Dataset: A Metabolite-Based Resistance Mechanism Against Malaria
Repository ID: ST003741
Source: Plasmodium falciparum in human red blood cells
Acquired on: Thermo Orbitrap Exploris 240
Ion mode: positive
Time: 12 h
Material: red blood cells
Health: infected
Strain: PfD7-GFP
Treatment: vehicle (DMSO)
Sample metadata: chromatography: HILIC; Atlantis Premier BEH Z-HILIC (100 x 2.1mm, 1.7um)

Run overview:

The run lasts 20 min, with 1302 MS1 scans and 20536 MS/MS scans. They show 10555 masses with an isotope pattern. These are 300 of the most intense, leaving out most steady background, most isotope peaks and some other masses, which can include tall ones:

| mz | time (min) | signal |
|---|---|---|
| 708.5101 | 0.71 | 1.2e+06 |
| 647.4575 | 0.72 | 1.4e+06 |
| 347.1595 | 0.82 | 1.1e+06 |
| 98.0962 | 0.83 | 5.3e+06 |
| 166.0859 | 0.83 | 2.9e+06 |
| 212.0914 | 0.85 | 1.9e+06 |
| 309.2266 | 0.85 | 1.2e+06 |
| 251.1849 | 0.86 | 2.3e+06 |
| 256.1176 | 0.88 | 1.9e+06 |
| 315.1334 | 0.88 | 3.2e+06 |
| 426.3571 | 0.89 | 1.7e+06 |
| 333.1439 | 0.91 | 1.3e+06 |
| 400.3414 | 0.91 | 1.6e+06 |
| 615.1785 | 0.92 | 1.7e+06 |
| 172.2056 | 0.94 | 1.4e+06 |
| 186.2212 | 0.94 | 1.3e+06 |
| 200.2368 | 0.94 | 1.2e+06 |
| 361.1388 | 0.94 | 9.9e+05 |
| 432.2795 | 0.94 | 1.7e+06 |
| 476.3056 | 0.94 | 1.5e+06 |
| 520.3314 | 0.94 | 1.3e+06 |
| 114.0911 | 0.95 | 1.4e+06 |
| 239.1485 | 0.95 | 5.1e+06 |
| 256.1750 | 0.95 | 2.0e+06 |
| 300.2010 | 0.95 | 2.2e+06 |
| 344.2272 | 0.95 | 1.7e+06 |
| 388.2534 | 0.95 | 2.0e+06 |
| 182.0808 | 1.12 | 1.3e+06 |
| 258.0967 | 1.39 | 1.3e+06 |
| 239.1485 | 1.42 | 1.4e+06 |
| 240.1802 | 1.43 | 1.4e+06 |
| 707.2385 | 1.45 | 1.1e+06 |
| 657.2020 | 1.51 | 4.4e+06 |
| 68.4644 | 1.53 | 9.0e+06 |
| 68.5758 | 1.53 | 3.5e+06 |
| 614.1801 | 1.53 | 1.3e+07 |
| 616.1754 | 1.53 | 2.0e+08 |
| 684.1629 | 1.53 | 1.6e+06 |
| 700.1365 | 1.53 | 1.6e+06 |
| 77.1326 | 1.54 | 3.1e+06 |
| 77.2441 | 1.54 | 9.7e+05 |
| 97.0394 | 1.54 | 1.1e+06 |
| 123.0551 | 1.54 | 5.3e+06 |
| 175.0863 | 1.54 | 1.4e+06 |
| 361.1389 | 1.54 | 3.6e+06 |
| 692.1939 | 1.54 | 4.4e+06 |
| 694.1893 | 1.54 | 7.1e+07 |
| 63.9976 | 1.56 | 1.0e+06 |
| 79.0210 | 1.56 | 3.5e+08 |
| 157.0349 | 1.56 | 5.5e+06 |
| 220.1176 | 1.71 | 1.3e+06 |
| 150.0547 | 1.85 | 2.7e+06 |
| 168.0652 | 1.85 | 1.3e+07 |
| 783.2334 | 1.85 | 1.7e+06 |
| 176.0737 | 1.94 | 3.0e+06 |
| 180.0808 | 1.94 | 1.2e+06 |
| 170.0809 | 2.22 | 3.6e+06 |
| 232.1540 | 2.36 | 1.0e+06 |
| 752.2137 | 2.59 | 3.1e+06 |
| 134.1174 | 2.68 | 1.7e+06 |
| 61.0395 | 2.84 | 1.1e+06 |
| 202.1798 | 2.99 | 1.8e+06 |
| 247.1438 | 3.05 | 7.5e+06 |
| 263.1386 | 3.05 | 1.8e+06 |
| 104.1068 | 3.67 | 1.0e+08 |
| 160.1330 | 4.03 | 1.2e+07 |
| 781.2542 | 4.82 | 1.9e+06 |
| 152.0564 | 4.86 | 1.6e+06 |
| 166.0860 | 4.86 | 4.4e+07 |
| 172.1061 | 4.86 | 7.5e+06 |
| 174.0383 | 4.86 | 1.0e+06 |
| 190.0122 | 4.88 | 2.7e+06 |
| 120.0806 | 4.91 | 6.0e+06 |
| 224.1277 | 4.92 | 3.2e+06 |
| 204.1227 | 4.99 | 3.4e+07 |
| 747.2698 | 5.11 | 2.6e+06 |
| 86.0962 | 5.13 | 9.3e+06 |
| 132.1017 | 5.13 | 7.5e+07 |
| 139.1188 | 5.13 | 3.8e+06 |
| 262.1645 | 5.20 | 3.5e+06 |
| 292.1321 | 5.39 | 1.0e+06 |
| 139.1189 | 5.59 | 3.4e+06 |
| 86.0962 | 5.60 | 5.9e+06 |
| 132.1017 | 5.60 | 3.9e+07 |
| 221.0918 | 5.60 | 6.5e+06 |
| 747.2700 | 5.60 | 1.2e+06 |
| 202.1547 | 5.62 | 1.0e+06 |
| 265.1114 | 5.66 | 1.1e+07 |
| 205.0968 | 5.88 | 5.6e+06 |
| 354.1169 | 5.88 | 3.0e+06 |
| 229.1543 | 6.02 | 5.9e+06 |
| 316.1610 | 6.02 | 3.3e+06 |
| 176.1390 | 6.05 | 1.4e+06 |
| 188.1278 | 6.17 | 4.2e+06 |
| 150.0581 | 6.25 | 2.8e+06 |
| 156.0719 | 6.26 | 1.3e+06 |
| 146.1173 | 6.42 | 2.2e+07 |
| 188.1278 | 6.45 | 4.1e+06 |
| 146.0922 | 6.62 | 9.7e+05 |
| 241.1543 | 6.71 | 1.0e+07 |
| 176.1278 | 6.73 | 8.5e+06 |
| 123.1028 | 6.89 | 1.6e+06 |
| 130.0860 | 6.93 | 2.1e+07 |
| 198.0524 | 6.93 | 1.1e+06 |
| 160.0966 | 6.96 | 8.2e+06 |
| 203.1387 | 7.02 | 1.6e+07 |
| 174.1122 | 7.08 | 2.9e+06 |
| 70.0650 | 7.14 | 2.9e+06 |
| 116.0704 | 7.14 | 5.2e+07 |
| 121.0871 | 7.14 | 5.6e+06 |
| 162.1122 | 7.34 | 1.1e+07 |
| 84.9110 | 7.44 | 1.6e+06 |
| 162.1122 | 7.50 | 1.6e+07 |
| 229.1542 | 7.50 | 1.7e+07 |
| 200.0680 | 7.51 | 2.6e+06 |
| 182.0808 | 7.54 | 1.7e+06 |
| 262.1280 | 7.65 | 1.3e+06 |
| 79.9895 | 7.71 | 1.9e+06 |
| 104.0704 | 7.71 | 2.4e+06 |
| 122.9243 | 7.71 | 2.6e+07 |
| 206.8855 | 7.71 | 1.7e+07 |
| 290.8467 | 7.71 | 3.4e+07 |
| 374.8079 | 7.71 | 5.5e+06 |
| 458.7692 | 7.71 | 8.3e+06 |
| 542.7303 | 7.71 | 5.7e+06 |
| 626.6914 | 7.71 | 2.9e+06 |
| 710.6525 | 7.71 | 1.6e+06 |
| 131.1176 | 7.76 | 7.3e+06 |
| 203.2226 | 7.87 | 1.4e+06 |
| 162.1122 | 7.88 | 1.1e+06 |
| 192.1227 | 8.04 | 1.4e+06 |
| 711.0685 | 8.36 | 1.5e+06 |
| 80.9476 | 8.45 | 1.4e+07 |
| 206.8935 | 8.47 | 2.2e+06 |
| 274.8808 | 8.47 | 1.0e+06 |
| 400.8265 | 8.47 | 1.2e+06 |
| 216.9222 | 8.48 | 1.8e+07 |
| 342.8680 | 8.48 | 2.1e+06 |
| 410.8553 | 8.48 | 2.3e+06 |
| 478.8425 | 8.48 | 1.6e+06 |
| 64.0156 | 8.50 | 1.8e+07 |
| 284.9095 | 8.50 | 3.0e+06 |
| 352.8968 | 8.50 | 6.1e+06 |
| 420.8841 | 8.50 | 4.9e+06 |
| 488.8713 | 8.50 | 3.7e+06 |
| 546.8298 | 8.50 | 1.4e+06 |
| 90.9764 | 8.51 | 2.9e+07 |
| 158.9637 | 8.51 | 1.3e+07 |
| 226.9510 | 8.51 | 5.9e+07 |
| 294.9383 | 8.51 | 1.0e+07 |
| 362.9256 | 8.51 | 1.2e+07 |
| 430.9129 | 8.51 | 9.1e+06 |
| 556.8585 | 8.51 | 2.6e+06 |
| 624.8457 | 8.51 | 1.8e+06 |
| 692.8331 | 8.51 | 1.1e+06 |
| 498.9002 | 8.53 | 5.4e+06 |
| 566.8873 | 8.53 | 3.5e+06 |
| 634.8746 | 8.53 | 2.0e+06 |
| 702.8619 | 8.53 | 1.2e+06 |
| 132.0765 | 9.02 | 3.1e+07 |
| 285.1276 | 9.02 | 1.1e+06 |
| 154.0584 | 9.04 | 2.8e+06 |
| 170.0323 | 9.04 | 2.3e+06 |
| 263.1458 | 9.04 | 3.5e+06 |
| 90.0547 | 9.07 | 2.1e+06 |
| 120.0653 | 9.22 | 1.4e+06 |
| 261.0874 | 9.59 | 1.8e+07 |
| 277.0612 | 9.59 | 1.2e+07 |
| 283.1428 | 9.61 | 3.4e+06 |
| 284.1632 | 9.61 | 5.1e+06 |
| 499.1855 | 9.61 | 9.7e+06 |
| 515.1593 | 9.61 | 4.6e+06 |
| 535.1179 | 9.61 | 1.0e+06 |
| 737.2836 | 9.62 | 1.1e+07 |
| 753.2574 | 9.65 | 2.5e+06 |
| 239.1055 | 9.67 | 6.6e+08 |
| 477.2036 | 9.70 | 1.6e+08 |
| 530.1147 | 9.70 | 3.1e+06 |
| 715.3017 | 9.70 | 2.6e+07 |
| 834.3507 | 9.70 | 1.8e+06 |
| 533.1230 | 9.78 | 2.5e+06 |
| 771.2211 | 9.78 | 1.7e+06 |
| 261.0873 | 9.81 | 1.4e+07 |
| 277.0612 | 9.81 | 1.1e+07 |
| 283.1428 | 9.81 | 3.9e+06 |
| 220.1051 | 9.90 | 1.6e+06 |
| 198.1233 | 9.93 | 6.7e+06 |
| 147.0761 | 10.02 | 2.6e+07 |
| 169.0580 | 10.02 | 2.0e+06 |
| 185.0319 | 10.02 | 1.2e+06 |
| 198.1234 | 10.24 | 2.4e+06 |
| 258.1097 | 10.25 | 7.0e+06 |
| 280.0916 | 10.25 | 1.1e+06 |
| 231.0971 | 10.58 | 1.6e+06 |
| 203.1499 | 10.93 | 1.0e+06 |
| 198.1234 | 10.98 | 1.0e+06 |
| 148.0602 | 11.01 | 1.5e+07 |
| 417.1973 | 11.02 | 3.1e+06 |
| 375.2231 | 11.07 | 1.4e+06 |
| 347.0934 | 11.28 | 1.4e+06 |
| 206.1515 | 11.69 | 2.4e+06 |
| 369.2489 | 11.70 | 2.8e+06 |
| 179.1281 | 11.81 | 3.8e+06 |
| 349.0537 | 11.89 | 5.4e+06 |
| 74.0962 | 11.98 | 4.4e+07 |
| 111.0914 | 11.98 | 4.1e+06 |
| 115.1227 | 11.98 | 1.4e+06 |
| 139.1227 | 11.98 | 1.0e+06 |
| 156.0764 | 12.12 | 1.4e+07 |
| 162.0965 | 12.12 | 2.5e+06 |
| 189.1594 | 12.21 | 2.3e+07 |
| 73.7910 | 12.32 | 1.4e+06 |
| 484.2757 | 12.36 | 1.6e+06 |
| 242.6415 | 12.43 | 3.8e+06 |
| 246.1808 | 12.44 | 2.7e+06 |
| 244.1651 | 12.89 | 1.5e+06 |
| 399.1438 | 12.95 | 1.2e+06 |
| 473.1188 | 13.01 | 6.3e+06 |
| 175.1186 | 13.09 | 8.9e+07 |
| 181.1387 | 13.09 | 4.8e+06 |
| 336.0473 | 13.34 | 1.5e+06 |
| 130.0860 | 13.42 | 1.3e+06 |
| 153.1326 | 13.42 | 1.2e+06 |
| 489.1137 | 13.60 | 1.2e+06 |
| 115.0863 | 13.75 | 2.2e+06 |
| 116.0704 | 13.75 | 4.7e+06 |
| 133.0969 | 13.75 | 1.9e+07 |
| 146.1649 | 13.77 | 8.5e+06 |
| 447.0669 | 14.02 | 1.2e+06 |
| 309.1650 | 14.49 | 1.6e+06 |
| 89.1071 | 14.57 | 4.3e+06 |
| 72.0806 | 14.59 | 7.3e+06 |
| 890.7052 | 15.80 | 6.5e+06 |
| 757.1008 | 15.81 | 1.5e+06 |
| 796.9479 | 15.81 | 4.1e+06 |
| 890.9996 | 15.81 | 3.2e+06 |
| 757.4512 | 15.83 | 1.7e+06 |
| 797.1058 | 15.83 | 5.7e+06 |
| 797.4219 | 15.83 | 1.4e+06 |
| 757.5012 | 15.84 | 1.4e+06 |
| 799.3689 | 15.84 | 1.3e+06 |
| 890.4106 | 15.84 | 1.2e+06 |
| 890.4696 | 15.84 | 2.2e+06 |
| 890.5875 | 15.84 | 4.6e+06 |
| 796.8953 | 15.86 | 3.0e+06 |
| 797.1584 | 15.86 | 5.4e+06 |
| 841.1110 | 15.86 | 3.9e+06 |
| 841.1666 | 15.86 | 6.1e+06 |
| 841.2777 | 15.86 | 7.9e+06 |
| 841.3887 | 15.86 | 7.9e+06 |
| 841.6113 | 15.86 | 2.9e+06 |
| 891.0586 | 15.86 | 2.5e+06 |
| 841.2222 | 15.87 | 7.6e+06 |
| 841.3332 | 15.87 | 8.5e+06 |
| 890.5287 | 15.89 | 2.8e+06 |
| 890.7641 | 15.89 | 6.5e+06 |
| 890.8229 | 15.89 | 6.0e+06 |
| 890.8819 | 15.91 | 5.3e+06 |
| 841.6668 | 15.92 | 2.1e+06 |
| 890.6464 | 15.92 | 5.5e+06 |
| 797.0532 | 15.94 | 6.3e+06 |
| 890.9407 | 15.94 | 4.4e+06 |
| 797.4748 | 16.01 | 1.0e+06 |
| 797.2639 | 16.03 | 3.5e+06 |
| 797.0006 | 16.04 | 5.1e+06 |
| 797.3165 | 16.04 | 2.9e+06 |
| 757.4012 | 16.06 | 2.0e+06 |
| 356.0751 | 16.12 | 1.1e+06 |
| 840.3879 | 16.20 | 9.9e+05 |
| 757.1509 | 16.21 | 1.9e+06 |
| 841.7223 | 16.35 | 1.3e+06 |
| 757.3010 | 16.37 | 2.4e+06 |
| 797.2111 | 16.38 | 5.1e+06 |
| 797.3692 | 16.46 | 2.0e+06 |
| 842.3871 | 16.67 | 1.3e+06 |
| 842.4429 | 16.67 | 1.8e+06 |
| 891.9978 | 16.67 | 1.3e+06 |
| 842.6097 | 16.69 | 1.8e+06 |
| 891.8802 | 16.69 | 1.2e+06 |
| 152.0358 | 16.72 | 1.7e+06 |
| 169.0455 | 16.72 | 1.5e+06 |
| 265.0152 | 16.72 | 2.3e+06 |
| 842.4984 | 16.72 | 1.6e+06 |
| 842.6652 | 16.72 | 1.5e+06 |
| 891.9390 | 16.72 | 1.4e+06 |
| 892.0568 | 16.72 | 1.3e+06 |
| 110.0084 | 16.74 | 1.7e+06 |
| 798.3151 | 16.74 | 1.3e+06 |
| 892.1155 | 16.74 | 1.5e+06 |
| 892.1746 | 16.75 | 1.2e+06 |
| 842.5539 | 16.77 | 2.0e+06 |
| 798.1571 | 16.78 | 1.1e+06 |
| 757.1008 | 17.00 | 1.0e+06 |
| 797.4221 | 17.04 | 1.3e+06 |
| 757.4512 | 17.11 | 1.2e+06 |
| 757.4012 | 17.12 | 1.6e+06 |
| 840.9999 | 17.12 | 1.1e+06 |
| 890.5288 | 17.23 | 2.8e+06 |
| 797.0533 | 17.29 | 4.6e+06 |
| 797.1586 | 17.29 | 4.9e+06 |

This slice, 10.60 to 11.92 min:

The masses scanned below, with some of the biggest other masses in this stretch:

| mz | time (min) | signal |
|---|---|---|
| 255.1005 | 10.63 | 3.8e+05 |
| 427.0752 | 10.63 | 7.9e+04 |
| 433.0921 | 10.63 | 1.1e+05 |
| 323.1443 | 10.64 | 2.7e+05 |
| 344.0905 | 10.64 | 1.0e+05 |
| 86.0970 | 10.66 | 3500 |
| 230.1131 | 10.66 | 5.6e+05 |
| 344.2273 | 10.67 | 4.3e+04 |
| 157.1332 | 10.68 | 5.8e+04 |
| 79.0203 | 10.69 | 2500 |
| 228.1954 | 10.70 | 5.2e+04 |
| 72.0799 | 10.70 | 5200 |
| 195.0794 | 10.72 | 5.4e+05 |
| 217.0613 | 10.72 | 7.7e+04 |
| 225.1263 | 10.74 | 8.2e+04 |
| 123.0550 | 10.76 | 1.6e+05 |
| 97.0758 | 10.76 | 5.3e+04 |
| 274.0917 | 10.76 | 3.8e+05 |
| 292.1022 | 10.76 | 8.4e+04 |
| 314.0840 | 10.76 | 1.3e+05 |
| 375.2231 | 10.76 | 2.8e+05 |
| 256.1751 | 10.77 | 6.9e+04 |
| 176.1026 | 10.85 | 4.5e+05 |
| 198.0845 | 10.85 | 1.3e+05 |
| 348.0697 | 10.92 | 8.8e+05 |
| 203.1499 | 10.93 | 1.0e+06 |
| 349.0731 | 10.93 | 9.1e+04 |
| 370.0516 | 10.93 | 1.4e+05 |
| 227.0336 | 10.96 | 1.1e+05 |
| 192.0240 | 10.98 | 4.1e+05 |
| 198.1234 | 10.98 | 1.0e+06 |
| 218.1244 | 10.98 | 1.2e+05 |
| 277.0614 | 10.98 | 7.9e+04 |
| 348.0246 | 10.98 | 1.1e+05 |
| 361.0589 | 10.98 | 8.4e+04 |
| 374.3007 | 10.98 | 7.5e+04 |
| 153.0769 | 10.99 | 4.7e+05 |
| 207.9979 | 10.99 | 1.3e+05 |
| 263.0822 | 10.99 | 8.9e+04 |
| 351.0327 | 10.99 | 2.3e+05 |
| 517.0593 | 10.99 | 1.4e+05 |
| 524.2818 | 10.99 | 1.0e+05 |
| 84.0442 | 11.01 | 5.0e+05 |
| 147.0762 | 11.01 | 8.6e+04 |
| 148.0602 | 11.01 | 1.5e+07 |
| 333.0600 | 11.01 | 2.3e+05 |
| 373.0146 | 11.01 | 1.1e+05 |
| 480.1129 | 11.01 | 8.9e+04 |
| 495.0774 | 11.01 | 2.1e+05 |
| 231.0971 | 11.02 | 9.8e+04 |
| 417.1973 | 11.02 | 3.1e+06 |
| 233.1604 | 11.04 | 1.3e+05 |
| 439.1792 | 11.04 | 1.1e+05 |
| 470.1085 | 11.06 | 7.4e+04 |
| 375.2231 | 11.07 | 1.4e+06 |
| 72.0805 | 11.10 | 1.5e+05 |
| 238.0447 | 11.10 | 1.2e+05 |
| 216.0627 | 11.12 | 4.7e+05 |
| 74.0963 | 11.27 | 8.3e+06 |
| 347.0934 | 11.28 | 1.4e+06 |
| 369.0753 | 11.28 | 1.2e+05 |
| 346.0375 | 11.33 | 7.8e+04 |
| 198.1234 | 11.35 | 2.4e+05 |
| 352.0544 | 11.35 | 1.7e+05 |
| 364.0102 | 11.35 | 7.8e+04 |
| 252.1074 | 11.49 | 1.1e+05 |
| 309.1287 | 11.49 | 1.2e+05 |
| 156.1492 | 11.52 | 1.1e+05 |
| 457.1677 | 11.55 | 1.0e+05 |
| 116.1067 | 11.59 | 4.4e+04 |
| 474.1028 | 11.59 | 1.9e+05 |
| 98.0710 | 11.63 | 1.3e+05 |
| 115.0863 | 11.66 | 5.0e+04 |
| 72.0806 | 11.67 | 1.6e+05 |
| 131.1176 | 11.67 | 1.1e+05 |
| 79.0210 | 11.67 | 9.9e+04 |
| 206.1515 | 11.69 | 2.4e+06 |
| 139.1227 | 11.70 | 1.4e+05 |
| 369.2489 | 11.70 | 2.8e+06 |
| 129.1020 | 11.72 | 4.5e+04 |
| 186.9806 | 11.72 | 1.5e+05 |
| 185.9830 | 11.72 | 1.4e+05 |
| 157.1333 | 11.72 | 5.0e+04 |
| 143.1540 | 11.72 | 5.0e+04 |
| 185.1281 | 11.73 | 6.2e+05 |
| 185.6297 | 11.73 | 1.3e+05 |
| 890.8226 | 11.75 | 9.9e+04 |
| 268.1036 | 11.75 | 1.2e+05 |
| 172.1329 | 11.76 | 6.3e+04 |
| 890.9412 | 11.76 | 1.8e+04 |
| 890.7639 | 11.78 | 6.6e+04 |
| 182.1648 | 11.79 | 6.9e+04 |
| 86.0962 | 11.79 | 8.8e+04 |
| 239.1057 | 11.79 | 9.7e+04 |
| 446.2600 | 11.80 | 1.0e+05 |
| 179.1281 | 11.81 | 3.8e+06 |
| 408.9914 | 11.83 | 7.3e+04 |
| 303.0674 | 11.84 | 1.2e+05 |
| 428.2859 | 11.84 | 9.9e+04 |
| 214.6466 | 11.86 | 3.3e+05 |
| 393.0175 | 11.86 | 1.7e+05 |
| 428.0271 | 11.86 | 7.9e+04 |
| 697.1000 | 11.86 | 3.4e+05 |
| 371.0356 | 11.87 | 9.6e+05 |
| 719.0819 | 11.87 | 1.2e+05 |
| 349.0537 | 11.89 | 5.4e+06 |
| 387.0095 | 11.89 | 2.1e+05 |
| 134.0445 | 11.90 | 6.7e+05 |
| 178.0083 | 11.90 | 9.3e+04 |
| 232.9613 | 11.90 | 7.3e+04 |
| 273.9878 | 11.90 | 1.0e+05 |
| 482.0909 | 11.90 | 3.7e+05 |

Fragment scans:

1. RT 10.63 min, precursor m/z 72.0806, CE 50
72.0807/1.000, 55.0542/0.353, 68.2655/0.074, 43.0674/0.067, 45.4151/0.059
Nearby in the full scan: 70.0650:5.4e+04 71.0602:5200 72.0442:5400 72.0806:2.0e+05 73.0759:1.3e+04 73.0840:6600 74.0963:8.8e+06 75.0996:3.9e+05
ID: Composition C4H10N+; not identified further. A better scan would help confirm this.
Peak assignments: 72.0807 = precursor; 55.0542 = C4H7+

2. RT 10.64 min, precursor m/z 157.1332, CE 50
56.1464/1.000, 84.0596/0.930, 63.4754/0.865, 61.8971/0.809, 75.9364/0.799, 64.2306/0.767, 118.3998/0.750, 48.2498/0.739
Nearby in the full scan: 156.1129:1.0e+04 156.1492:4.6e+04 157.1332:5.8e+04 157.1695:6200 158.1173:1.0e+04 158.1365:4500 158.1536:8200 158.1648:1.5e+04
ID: Tentative composition C8H17N2O+. A better scan would help confirm this. Some main peaks are unassigned, so the spectrum may be mixed.

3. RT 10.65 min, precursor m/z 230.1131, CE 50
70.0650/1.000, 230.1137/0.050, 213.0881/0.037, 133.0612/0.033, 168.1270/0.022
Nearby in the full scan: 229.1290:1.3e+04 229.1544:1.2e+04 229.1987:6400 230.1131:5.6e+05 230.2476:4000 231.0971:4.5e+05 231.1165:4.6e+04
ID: Tentatively prolylasparagine, NC(=O)CC(NC(=O)C1CCCN1)C(=O)O or a related isomer (C9H15N3O4, [M+H]+). Class: Peptidomimetics.
Peak assignments: 230.1137 = precursor; 70.0650 = C4H8N+

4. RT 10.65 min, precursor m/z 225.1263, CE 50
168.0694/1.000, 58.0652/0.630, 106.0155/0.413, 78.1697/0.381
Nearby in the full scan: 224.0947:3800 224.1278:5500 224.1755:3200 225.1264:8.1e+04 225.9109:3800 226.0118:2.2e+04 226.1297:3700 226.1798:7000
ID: C8H21N2O3S+; most likely C8H20N2O3S as [M+H]+. No structure assigned.
Peak assignments: 168.0694 = C5H14NO3S+; 58.0652 = C3H8N+

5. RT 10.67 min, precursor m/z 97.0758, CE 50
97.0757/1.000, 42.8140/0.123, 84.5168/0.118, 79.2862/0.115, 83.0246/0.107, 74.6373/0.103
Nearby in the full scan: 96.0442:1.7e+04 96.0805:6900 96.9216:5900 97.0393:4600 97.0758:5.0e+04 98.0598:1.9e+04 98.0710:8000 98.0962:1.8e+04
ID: Composition C5H9N2+; not identified further. A better scan would help confirm this.

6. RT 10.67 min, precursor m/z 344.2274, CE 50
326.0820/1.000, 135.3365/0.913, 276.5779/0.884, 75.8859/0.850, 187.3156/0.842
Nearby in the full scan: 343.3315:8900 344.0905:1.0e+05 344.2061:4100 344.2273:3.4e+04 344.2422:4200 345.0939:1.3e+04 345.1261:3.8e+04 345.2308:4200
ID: Tentative composition C14H34NO8+. A better scan would help confirm this. Some main peaks are unassigned, so the spectrum may be mixed. The spectrum may be mixed.

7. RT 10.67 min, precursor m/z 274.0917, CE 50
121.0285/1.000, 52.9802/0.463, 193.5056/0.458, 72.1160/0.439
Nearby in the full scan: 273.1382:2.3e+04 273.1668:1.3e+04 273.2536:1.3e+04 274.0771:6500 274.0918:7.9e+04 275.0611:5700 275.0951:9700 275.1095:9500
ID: Composition C11H16NO7+; not identified further. A better scan would help confirm this. Some main peaks are unassigned, so the spectrum may be mixed.

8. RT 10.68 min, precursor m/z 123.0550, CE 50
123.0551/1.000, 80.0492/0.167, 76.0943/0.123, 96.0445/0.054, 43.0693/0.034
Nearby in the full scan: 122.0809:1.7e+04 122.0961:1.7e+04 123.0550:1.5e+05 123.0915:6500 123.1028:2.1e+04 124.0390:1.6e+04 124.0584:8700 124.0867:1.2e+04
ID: Tentatively Isonicotinamide, NC(=O)c1ccncc1 or a related isomer (C6H6N2O, [M+H]+).
Peak assignments: 123.0551 = precursor; 96.0445 = C5H6NO+; 80.0492 = C5H6N+

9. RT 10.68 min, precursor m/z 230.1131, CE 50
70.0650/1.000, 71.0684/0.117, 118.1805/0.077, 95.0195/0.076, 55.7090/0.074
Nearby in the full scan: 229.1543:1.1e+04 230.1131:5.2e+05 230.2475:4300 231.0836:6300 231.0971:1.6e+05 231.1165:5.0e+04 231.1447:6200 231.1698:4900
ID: Composition C9H16N3O4+; not identified further. Class: Carboxylic acids and derivatives.
Peak assignments: 70.0650 = C4H8N+

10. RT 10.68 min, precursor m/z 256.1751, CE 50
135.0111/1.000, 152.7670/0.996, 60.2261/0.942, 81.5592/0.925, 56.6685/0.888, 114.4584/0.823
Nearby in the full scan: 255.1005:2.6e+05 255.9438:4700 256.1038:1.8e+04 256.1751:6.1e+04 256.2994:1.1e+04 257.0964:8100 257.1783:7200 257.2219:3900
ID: Composition C10H26NO6+; not identified further. Another ion of the same compound would help confirm this. Some main peaks are unassigned, so the spectrum may be mixed.

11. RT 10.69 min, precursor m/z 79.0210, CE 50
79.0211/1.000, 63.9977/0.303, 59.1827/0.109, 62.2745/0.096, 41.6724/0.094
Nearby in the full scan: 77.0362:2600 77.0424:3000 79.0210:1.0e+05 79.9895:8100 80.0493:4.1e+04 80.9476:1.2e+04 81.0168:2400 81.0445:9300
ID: [M+H]+ of C2H6OS, probably Dimethyl sulfoxide, C[S+](C)[O-]. A better scan would help confirm this.
Structure candidates for C2H6OS [M+H]+, most likely first: 84% Dimethyl sulfoxide, C[S+](C)[O-]; 16% none of these

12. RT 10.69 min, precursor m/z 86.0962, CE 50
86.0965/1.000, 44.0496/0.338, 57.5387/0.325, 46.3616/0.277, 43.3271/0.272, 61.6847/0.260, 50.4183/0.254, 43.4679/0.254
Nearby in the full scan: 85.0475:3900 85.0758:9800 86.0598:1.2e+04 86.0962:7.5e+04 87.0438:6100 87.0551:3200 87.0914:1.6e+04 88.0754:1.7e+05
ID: Composition C5H12N+; not identified further. A better scan would help confirm this. Some main peaks are unassigned, so the spectrum may be mixed.

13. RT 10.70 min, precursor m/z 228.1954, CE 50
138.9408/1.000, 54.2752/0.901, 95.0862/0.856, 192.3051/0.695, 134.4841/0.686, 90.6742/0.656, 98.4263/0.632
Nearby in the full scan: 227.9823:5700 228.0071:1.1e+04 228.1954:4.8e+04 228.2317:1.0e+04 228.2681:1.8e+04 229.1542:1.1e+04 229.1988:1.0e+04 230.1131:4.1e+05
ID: Composition C13H26NO2+; not identified further. A better scan would help confirm this. Some main peaks are unassigned, so the spectrum may be mixed. The spectrum may be mixed.

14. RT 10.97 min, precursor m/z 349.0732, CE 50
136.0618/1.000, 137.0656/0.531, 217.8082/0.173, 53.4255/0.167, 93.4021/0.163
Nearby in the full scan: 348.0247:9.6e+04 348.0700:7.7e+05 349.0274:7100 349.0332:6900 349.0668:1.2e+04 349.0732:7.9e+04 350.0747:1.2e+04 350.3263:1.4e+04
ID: Composition C10H15N5O7P+; not identified further. The selected precursor is its M+1 isotope peak.

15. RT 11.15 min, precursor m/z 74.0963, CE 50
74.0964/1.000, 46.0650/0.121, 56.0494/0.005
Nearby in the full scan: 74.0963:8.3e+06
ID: Composition C4H12N+; not identified further. Class: Organonitrogen compounds.
Peak assignments: 74.0964 = precursor; 46.0650 = C2H8N+

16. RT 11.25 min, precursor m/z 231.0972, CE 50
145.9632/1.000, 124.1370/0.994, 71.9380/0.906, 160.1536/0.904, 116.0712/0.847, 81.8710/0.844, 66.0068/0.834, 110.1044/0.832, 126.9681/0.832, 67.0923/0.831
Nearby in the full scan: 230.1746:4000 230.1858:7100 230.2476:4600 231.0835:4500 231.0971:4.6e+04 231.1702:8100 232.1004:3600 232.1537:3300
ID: Composition C9H15N2O5+; not identified further. A better scan would help confirm this. Some main peaks are unassigned, so the spectrum may be mixed.

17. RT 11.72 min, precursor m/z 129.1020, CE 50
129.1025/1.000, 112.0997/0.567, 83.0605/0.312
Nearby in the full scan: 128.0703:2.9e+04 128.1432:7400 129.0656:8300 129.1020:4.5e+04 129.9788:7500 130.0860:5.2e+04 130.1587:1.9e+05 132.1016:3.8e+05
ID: C6H13N2O+; most likely C6H12N2O as [M+H]+. No structure assigned.
Structure candidates for C6H12N2O [M+H]+, most likely first: 24% 1-oxido-4-aza-1-azoniabicyclo[2.2.2]octane, [O-][N+]12CCN(CC1)CC2; 14% N-(3,4,5,6-tetrahydro-2H-azepin-7-yl)hydroxylamine, ONC1=NCCCCC1; 6% CCC1=NCCCN1O; 56% none of these
Peak assignments: 129.1025 = precursor; 83.0605 = C4H7N2+

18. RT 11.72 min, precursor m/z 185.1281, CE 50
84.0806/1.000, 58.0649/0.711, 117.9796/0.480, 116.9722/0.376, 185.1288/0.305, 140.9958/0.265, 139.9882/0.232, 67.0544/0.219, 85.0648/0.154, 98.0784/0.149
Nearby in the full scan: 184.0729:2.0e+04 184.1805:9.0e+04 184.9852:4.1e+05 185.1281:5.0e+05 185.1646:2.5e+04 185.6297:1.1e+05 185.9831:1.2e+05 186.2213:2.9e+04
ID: Reads as multiply charged ion. Another ion of the same compound would help confirm this.

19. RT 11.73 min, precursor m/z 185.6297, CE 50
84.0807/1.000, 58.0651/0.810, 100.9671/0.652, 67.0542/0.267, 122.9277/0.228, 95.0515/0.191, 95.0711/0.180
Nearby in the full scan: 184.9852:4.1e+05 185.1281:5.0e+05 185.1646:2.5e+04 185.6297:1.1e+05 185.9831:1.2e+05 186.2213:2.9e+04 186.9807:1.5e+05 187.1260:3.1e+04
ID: No confident formula. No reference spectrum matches. The spectrum may be mixed.

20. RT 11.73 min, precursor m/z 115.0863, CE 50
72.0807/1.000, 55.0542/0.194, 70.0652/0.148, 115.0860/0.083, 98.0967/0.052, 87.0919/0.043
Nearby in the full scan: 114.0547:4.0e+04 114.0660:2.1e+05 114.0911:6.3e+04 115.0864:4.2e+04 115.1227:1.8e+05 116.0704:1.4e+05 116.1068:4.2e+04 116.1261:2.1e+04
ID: C5H11N2O+; most likely C5H10N2O as [M+H]+. No structure assigned. The spectrum may be mixed.
Peak assignments: 115.0860 = precursor; 87.0919 = C4H11N2+; 72.0807 = C4H10N+; 70.0652 = C4H8N+; 55.0542 = C4H7+

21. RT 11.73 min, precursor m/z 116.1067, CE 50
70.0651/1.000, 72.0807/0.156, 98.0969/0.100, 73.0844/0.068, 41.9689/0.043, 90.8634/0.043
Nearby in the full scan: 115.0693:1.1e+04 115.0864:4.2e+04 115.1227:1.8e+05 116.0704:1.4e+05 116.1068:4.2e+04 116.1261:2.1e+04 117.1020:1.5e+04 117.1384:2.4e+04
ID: Composition C6H14NO+; not identified further. A better scan would help confirm this. The spectrum may be mixed.
Peak assignments: 98.0969 = C6H12N+; 72.0807 = C4H10N+; 70.0651 = C4H8N+

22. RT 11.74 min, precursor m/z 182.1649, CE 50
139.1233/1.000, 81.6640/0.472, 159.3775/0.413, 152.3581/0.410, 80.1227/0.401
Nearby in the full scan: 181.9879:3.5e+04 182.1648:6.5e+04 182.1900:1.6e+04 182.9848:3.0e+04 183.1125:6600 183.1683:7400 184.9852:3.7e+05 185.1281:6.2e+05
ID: Composition C10H20N3+; not identified further. A better scan would help confirm this. Some main peaks are unassigned, so the spectrum may be mixed.

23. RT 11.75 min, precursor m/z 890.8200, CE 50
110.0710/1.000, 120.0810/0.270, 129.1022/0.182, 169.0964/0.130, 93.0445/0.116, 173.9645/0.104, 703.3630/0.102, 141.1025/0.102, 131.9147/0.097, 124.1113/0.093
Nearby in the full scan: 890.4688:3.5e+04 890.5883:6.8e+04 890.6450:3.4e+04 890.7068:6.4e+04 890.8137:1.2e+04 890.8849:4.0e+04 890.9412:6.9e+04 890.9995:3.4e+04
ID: By mass alone: 141.1025 C7H13N2O+, 129.1022 C6H13N2O+, 120.0810 C8H10N+, 110.0710 C5H8N3+, 93.0445 C5H5N2+. Possible markers: 120.0810 (phenylalanine immonium), 110.0710 (histidine immonium). No confident formula. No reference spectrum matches. The spectrum may be mixed.

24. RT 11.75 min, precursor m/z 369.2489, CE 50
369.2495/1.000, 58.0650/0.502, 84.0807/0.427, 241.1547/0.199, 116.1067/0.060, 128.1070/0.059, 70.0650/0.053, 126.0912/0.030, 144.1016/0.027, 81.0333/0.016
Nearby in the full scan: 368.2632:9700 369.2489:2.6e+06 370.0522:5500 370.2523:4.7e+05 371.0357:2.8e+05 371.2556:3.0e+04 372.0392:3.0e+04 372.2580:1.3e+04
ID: Tentative composition C18H33N4O4+.
Peak assignments: 369.2495 = precursor; 241.1547 = C12H21N2O3+; 144.1016 = C7H14NO2+; 128.1070 = C7H14NO+; 126.0912 = C7H12NO+; 116.1067 = C6H14NO+; 84.0807 = C5H10N+; 70.0650 = C4H8N+; 58.0650 = C3H8N+

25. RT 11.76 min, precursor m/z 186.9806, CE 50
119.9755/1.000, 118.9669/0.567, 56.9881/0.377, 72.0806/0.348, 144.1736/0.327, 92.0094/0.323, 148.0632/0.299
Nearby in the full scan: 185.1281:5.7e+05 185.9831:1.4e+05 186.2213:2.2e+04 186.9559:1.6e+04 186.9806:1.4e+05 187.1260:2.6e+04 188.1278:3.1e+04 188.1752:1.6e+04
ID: Reads as inorganic or metal-containing ion. A better scan would help confirm this.

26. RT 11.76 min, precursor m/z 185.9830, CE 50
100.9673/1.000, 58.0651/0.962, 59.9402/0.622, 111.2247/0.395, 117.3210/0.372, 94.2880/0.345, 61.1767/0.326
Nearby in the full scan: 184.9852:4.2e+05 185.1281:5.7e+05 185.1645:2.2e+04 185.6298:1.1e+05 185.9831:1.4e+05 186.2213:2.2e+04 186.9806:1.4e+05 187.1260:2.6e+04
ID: Reads as inorganic or metal-containing ion. The spectrum may be mixed.

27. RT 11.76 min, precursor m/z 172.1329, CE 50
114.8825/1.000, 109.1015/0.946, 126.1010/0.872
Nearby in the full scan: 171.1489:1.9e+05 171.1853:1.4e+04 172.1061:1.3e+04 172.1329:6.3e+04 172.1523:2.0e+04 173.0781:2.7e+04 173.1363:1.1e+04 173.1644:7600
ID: Composition C9H18NO2+; not identified further. Some main peaks are unassigned, so the spectrum may be mixed.

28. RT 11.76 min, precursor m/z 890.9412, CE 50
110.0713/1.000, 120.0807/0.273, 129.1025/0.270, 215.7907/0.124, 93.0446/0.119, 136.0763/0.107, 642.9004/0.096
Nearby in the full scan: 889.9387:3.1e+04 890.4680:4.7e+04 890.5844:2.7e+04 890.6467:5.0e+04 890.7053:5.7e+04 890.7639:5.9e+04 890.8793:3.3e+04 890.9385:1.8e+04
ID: By mass alone: 129.1025 C6H13N2O+, 120.0807 C8H10N+, 110.0713 C5H8N3+, 93.0446 C5H5N2+. Possible markers: 120.0807 (phenylalanine immonium), 110.0713 (histidine immonium). No confident formula. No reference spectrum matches. The spectrum may be mixed.

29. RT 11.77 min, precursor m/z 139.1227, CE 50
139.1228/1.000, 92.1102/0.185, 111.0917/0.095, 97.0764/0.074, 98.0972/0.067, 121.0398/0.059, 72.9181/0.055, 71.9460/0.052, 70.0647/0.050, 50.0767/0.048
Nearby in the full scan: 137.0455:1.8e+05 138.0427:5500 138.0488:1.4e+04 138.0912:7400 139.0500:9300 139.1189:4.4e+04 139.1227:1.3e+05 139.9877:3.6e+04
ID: Composition C8H15N2+; not identified further.

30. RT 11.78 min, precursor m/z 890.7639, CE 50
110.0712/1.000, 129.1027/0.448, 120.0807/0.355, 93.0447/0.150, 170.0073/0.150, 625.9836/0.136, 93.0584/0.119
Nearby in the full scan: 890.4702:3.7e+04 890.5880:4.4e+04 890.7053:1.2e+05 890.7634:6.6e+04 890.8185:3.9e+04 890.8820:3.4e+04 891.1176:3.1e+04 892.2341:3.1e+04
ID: By mass alone: 120.0807 C8H10N+, 110.0712 C5H8N3+, 93.0447 C5H5N2+. Possible markers: 120.0807 (phenylalanine immonium), 110.0712 (histidine immonium). No confident formula. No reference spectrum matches. The spectrum may be mixed.

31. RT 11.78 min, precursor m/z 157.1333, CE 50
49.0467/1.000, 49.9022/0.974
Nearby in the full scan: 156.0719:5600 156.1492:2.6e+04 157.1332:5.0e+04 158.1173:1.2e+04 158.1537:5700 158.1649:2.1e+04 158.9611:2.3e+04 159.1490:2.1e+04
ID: Composition C8H17N2O+; not identified further. A better scan would help confirm this. Some main peaks are unassigned, so the spectrum may be mixed.

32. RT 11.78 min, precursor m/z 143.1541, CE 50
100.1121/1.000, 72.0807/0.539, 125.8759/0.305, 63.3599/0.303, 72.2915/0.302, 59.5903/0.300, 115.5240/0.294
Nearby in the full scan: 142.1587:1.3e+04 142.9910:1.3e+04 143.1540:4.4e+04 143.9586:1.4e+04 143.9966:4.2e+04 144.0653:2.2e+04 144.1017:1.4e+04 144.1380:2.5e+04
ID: Composition C8H19N2+; not identified further.
Peak assignments: 100.1121 = C6H14N+; 72.0807 = C4H10N+

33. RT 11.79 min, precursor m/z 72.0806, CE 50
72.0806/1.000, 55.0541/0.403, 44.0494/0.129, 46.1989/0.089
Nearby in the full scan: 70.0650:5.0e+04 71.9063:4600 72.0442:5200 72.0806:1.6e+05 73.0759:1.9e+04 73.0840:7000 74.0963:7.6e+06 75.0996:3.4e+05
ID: C4H10N+; most likely C4H9N as [M+H]+. No structure assigned.
Structure candidates, most likely first: 22% Pyrrolidine, C1CCNC1 as [M+H]+; 3% 1-aminobutan-2-ol, CCC(O)CN as [M+H-H2O]+; 75% none of these
Peak assignments: 72.0806 = precursor; 55.0541 = C4H7+; 44.0494 = C2H6N+

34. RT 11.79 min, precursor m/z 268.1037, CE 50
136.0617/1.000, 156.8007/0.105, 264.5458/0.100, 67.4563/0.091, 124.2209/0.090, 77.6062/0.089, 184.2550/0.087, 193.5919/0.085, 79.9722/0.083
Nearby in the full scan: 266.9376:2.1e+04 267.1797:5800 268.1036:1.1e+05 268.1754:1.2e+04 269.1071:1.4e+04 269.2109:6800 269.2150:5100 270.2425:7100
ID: Tentative composition C10H14N5O4+.
Structure candidates for C10H13N5O4 [M+H]+, most likely first: 15% 2-(hydroxymethyl)-5-(2-imino-1H-purin-9-yl)oxolane-3,4-diol, N=c1nc2c(c[nH]1)ncn2C1OC(CO)C(O)C1O; 6% 2-(6-aminopurin-9-yl)oxane-3,4,5-triol, Nc1ncnc2c1ncn2C1OCC(O)C(O)C1O; 5% Adenosine, Nc1ncnc2c1ncn2C1OC(CO)C(O)C1O; 74% none of these
Peak assignments: 136.0617 = C5H6N5+

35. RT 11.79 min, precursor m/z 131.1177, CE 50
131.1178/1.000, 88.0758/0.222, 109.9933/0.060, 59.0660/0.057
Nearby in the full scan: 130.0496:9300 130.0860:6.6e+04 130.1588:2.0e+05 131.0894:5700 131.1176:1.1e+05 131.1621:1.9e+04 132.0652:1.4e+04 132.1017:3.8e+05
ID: C6H15N2O+; most likely C6H14N2O as [M+H]+. No structure assigned.
Peak assignments: 131.1178 = precursor; 88.0758 = C4H10NO+

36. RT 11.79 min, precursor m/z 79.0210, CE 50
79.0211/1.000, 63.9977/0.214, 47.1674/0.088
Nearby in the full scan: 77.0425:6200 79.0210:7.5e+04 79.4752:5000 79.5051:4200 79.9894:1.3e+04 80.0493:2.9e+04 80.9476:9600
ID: [M+H]+ of C2H6OS, probably Dimethyl sulfoxide, C[S+](C)[O-]. A better scan would help confirm this.
Structure candidates for C2H6OS [M+H]+, most likely first: 84% Dimethyl sulfoxide, C[S+](C)[O-]; 16% none of these

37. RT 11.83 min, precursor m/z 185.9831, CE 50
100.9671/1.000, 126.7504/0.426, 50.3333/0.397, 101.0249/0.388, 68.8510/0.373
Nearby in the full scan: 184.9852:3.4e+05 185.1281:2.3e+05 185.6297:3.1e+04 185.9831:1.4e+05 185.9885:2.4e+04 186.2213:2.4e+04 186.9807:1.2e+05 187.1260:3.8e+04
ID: Reads as inorganic or metal-containing ion. A better scan would help confirm this.

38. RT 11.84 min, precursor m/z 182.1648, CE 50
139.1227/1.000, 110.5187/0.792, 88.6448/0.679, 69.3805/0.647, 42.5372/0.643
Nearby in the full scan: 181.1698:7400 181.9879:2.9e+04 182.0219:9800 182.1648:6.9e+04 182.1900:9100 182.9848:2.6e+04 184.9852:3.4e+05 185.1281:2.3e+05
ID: Composition C10H20N3+; not identified further. A better scan would help confirm this. Some main peaks are unassigned, so the spectrum may be mixed.

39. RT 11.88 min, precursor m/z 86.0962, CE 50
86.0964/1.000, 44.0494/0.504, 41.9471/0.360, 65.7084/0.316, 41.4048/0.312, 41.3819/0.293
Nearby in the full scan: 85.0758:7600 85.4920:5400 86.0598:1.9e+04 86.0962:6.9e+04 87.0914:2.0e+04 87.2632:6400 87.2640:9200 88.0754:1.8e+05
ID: Composition C5H12N+; not identified further. A better scan would help confirm this.

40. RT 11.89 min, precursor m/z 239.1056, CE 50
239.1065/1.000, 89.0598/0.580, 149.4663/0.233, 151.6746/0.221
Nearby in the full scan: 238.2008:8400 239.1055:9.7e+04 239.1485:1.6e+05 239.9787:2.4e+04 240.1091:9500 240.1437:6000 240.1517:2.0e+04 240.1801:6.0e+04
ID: C8H19N2O4S+; most likely C8H18N2O4S as [M+H]+. No structure assigned. A better scan would help confirm this. The spectrum may be mixed.
Structure candidates for C8H18N2O4S [M+H]+, most likely first: 29% 4-(2-Hydroxyethyl)-1-piperazineethanesulfonic acid, O=S(=O)(O)CCN1CCN(CCO)CC1; 71% none of these
Peak assignments: 239.1065 = precursor; 89.0598 = C4H9O2+

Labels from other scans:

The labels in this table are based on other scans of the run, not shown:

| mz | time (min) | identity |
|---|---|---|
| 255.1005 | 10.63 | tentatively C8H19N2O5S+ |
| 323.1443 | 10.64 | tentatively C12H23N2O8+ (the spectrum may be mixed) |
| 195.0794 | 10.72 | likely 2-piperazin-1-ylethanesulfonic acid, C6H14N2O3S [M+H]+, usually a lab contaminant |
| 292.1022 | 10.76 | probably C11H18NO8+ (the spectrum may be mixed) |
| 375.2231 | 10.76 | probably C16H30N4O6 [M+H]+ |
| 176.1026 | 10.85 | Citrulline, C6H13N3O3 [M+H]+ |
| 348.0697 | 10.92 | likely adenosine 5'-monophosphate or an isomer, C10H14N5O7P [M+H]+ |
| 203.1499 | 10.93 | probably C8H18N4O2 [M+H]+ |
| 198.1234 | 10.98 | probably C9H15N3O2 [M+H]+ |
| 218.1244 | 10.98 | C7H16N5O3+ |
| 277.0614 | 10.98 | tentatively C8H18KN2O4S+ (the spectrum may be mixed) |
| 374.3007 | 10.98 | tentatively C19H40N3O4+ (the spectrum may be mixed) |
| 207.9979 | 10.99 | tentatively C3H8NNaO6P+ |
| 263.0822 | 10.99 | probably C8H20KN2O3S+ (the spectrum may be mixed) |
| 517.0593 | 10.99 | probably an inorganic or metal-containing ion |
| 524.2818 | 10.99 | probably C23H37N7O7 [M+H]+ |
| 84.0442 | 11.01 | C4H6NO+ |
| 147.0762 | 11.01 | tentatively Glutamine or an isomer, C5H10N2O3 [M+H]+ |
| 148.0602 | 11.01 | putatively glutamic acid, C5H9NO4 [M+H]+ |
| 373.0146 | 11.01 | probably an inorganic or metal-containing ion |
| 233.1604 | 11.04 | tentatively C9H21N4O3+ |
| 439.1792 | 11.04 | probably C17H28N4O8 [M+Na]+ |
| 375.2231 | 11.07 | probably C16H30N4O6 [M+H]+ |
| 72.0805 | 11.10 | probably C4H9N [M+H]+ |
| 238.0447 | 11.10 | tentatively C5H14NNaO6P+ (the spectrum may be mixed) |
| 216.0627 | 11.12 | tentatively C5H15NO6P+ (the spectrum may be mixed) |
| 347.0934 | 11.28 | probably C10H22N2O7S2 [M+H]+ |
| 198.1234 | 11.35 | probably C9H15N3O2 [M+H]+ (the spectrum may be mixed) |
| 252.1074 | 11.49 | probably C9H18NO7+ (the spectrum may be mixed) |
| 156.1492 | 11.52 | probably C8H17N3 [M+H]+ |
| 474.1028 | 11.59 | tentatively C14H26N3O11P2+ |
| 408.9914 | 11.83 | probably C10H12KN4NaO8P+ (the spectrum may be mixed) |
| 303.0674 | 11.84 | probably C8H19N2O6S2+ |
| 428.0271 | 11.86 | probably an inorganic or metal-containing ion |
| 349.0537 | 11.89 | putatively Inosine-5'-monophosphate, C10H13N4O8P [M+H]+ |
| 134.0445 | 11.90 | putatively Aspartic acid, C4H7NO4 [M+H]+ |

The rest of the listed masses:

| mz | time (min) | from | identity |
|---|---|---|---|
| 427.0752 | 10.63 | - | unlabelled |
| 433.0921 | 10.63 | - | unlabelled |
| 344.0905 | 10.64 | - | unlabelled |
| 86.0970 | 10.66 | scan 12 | probably C5H12N+ (the spectrum may be mixed) |
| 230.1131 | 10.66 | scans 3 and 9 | tentatively prolylasparagine or an isomer, C9H15N3O4 [M+H]+ |
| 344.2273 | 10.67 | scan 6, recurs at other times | tentatively C14H34NO8+ (the spectrum may be mixed) (perhaps background, or a peak's tail) |
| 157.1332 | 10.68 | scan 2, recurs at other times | tentatively C8H17N2O+ (the spectrum may be mixed) (perhaps background, or a peak's tail) |
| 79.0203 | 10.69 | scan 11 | likely Dimethyl sulfoxide, C2H6OS [M+H]+, usually a lab contaminant |
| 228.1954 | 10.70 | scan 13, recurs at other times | probably C13H26NO2+ (the spectrum may be mixed) (perhaps background, or a peak's tail) |
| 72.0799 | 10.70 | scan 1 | probably C4H10N+ |
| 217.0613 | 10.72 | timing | probably [M+Na]+ of the molecule that gives 195.0794 (likely 2-piperazin-1-ylethanesulfonic acid), usually a lab contaminant |
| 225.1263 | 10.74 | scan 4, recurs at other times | probably C8H20N2O3S [M+H]+ (perhaps background, or a peak's tail) |
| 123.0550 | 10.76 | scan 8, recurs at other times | tentatively Isonicotinamide or an isomer, C6H6N2O [M+H]+ (perhaps background, or a peak's tail) |
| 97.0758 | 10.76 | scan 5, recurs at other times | probably C5H9N2+ (perhaps background, or a peak's tail) |
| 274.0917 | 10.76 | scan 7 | probably C11H16NO7+ (the spectrum may be mixed) |
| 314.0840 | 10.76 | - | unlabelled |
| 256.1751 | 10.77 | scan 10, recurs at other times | probably C10H26NO6+ (the spectrum may be mixed) (perhaps background, or a peak's tail) |
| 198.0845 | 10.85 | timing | probably [M+Na]+ of the molecule that gives 176.1026 (Citrulline) |
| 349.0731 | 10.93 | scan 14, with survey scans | probably an isotope peak of 348.0697 |
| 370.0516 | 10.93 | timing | probably [M+Na]+ of the molecule that gives 348.0697 (likely adenosine 5'-monophosphate or an isomer) |
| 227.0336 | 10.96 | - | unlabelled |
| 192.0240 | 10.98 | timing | probably [M+2Na-H]+ of the molecule that gives 148.0602 (putatively glutamic acid) |
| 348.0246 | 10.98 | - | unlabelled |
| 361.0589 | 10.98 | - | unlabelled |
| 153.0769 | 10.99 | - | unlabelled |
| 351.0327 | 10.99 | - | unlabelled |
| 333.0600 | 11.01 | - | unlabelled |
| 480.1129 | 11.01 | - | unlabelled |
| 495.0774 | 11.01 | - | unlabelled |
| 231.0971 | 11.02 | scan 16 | probably C9H15N2O5+ (the spectrum may be mixed) |
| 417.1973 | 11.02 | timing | probably [M+H]+ of the molecule that gives 439.1792 (C17H28N4O8) |
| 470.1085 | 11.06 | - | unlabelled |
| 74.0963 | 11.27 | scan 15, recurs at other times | C4H12N+ (perhaps background, or a peak's tail) |
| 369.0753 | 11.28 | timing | probably [M+Na]+ of the molecule that gives 347.0934 (C10H22N2O7S2) |
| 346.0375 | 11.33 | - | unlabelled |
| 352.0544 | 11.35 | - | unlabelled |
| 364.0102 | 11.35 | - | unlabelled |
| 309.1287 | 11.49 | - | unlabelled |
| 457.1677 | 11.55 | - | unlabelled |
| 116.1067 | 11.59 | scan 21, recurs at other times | probably C6H14NO+ (the spectrum may be mixed) (perhaps background, or a peak's tail) |
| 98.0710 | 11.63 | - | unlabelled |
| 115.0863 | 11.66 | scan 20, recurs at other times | probably C5H10N2O [M+H]+ (the spectrum may be mixed) (perhaps background, or a peak's tail) |
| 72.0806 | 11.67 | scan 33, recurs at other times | probably C4H9N [M+H]+ (perhaps background, or a peak's tail) |
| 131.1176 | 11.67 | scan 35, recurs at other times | probably C6H14N2O [M+H]+ (perhaps background, or a peak's tail) |
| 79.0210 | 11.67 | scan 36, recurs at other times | likely Dimethyl sulfoxide, C2H6OS [M+H]+, usually a lab contaminant (perhaps background, or a peak's tail) |
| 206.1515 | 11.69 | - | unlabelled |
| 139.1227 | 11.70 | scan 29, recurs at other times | probably C8H15N2+ (perhaps background, or a peak's tail) |
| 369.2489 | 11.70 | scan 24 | tentatively C18H33N4O4+ |
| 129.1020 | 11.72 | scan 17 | probably C6H12N2O [M+H]+ |
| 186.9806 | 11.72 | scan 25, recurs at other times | probably an inorganic or metal-containing ion (perhaps background, or a peak's tail) |
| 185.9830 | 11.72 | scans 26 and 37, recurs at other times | probably an inorganic or metal-containing ion (perhaps background, or a peak's tail) |
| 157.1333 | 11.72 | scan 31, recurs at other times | probably C8H17N2O+ (the spectrum may be mixed) (perhaps background, or a peak's tail) |
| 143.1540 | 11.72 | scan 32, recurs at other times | C8H19N2+ (perhaps background, or a peak's tail) |
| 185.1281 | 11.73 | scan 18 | probably a multiply charged ion |
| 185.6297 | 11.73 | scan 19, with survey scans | probably an isotope peak of 185.1281 |
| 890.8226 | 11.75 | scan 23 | unlabelled |
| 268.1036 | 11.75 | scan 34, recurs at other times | tentatively C10H14N5O4+ (perhaps background, or a peak's tail) |
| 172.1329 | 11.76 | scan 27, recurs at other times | probably C9H18NO2+ (the spectrum may be mixed) (perhaps background, or a peak's tail) |
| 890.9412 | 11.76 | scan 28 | unlabelled |
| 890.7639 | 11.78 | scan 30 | unlabelled |
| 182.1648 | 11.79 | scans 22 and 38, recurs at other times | probably C10H20N3+ (the spectrum may be mixed) (perhaps background, or a peak's tail) |
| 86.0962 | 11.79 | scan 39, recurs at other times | probably C5H12N+ (perhaps background, or a peak's tail) |
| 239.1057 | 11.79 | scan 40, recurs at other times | probably C8H18N2O4S [M+H]+ (the spectrum may be mixed) (perhaps background, or a peak's tail) |
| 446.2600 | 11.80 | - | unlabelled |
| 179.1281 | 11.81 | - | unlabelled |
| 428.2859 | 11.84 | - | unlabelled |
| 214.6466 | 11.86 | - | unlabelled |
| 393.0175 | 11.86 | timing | probably [M+2Na-H]+ of the molecule that gives 349.0537 (putatively Inosine-5'-monophosphate) |
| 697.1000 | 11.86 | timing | probably [2M+H]+ of the molecule that gives 349.0537 (putatively Inosine-5'-monophosphate) |
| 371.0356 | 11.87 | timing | probably [M+Na]+ of the molecule that gives 349.0537 (putatively Inosine-5'-monophosphate) |
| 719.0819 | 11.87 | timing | probably [2M+Na]+ of the molecule that gives 349.0537 (putatively Inosine-5'-monophosphate) |
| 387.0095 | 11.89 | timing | probably [M+K]+ of the molecule that gives 349.0537 (putatively Inosine-5'-monophosphate) |
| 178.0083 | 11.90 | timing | probably [M+2Na-H]+ of the molecule that gives 134.0445 (putatively Aspartic acid) |
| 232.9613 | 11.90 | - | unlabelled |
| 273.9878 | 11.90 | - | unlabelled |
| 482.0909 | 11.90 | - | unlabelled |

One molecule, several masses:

- At 10.72 min, 2 masses probably come from one molecule, likely 2-piperazin-1-ylethanesulfonic acid (C6H14N2O3S), usually a lab contaminant: 195.0794 [M+H]+ and 217.0613 [M+Na]+.
- At 10.85 min, 2 masses probably come from one molecule, Citrulline (C6H13N3O3): 176.1026 [M+H]+ and 198.0845 [M+Na]+.
- At 10.92 min, 2 masses probably come from one molecule, likely adenosine 5'-monophosphate or an isomer (C10H14N5O7P): 348.0697 [M+H]+ and 370.0516 [M+Na]+.
- At 11.01 min, 2 masses probably come from one molecule, putatively glutamic acid (C5H9NO4): 148.0602 [M+H]+ and 192.0240 [M+2Na-H]+.
- At 11.04 min, 2 masses probably come from one molecule, C17H28N4O8: 439.1792 [M+Na]+ and 417.1973 [M+H]+.
- At 11.28 min, 2 masses probably come from one molecule, C10H22N2O7S2: 347.0934 [M+H]+ and 369.0753 [M+Na]+.
- At 11.89 min, 6 masses probably come from one molecule, putatively Inosine-5'-monophosphate (C10H13N4O8P): 349.0537 [M+H]+, 371.0356 [M+Na]+, 387.0095 [M+K]+, 393.0175 [M+2Na-H]+, 697.1000 [2M+H]+ and 719.0819 [2M+Na]+.
- At 11.90 min, 2 masses probably come from one molecule, putatively Aspartic acid (C4H7NO4): 134.0445 [M+H]+ and 178.0083 [M+2Na-H]+.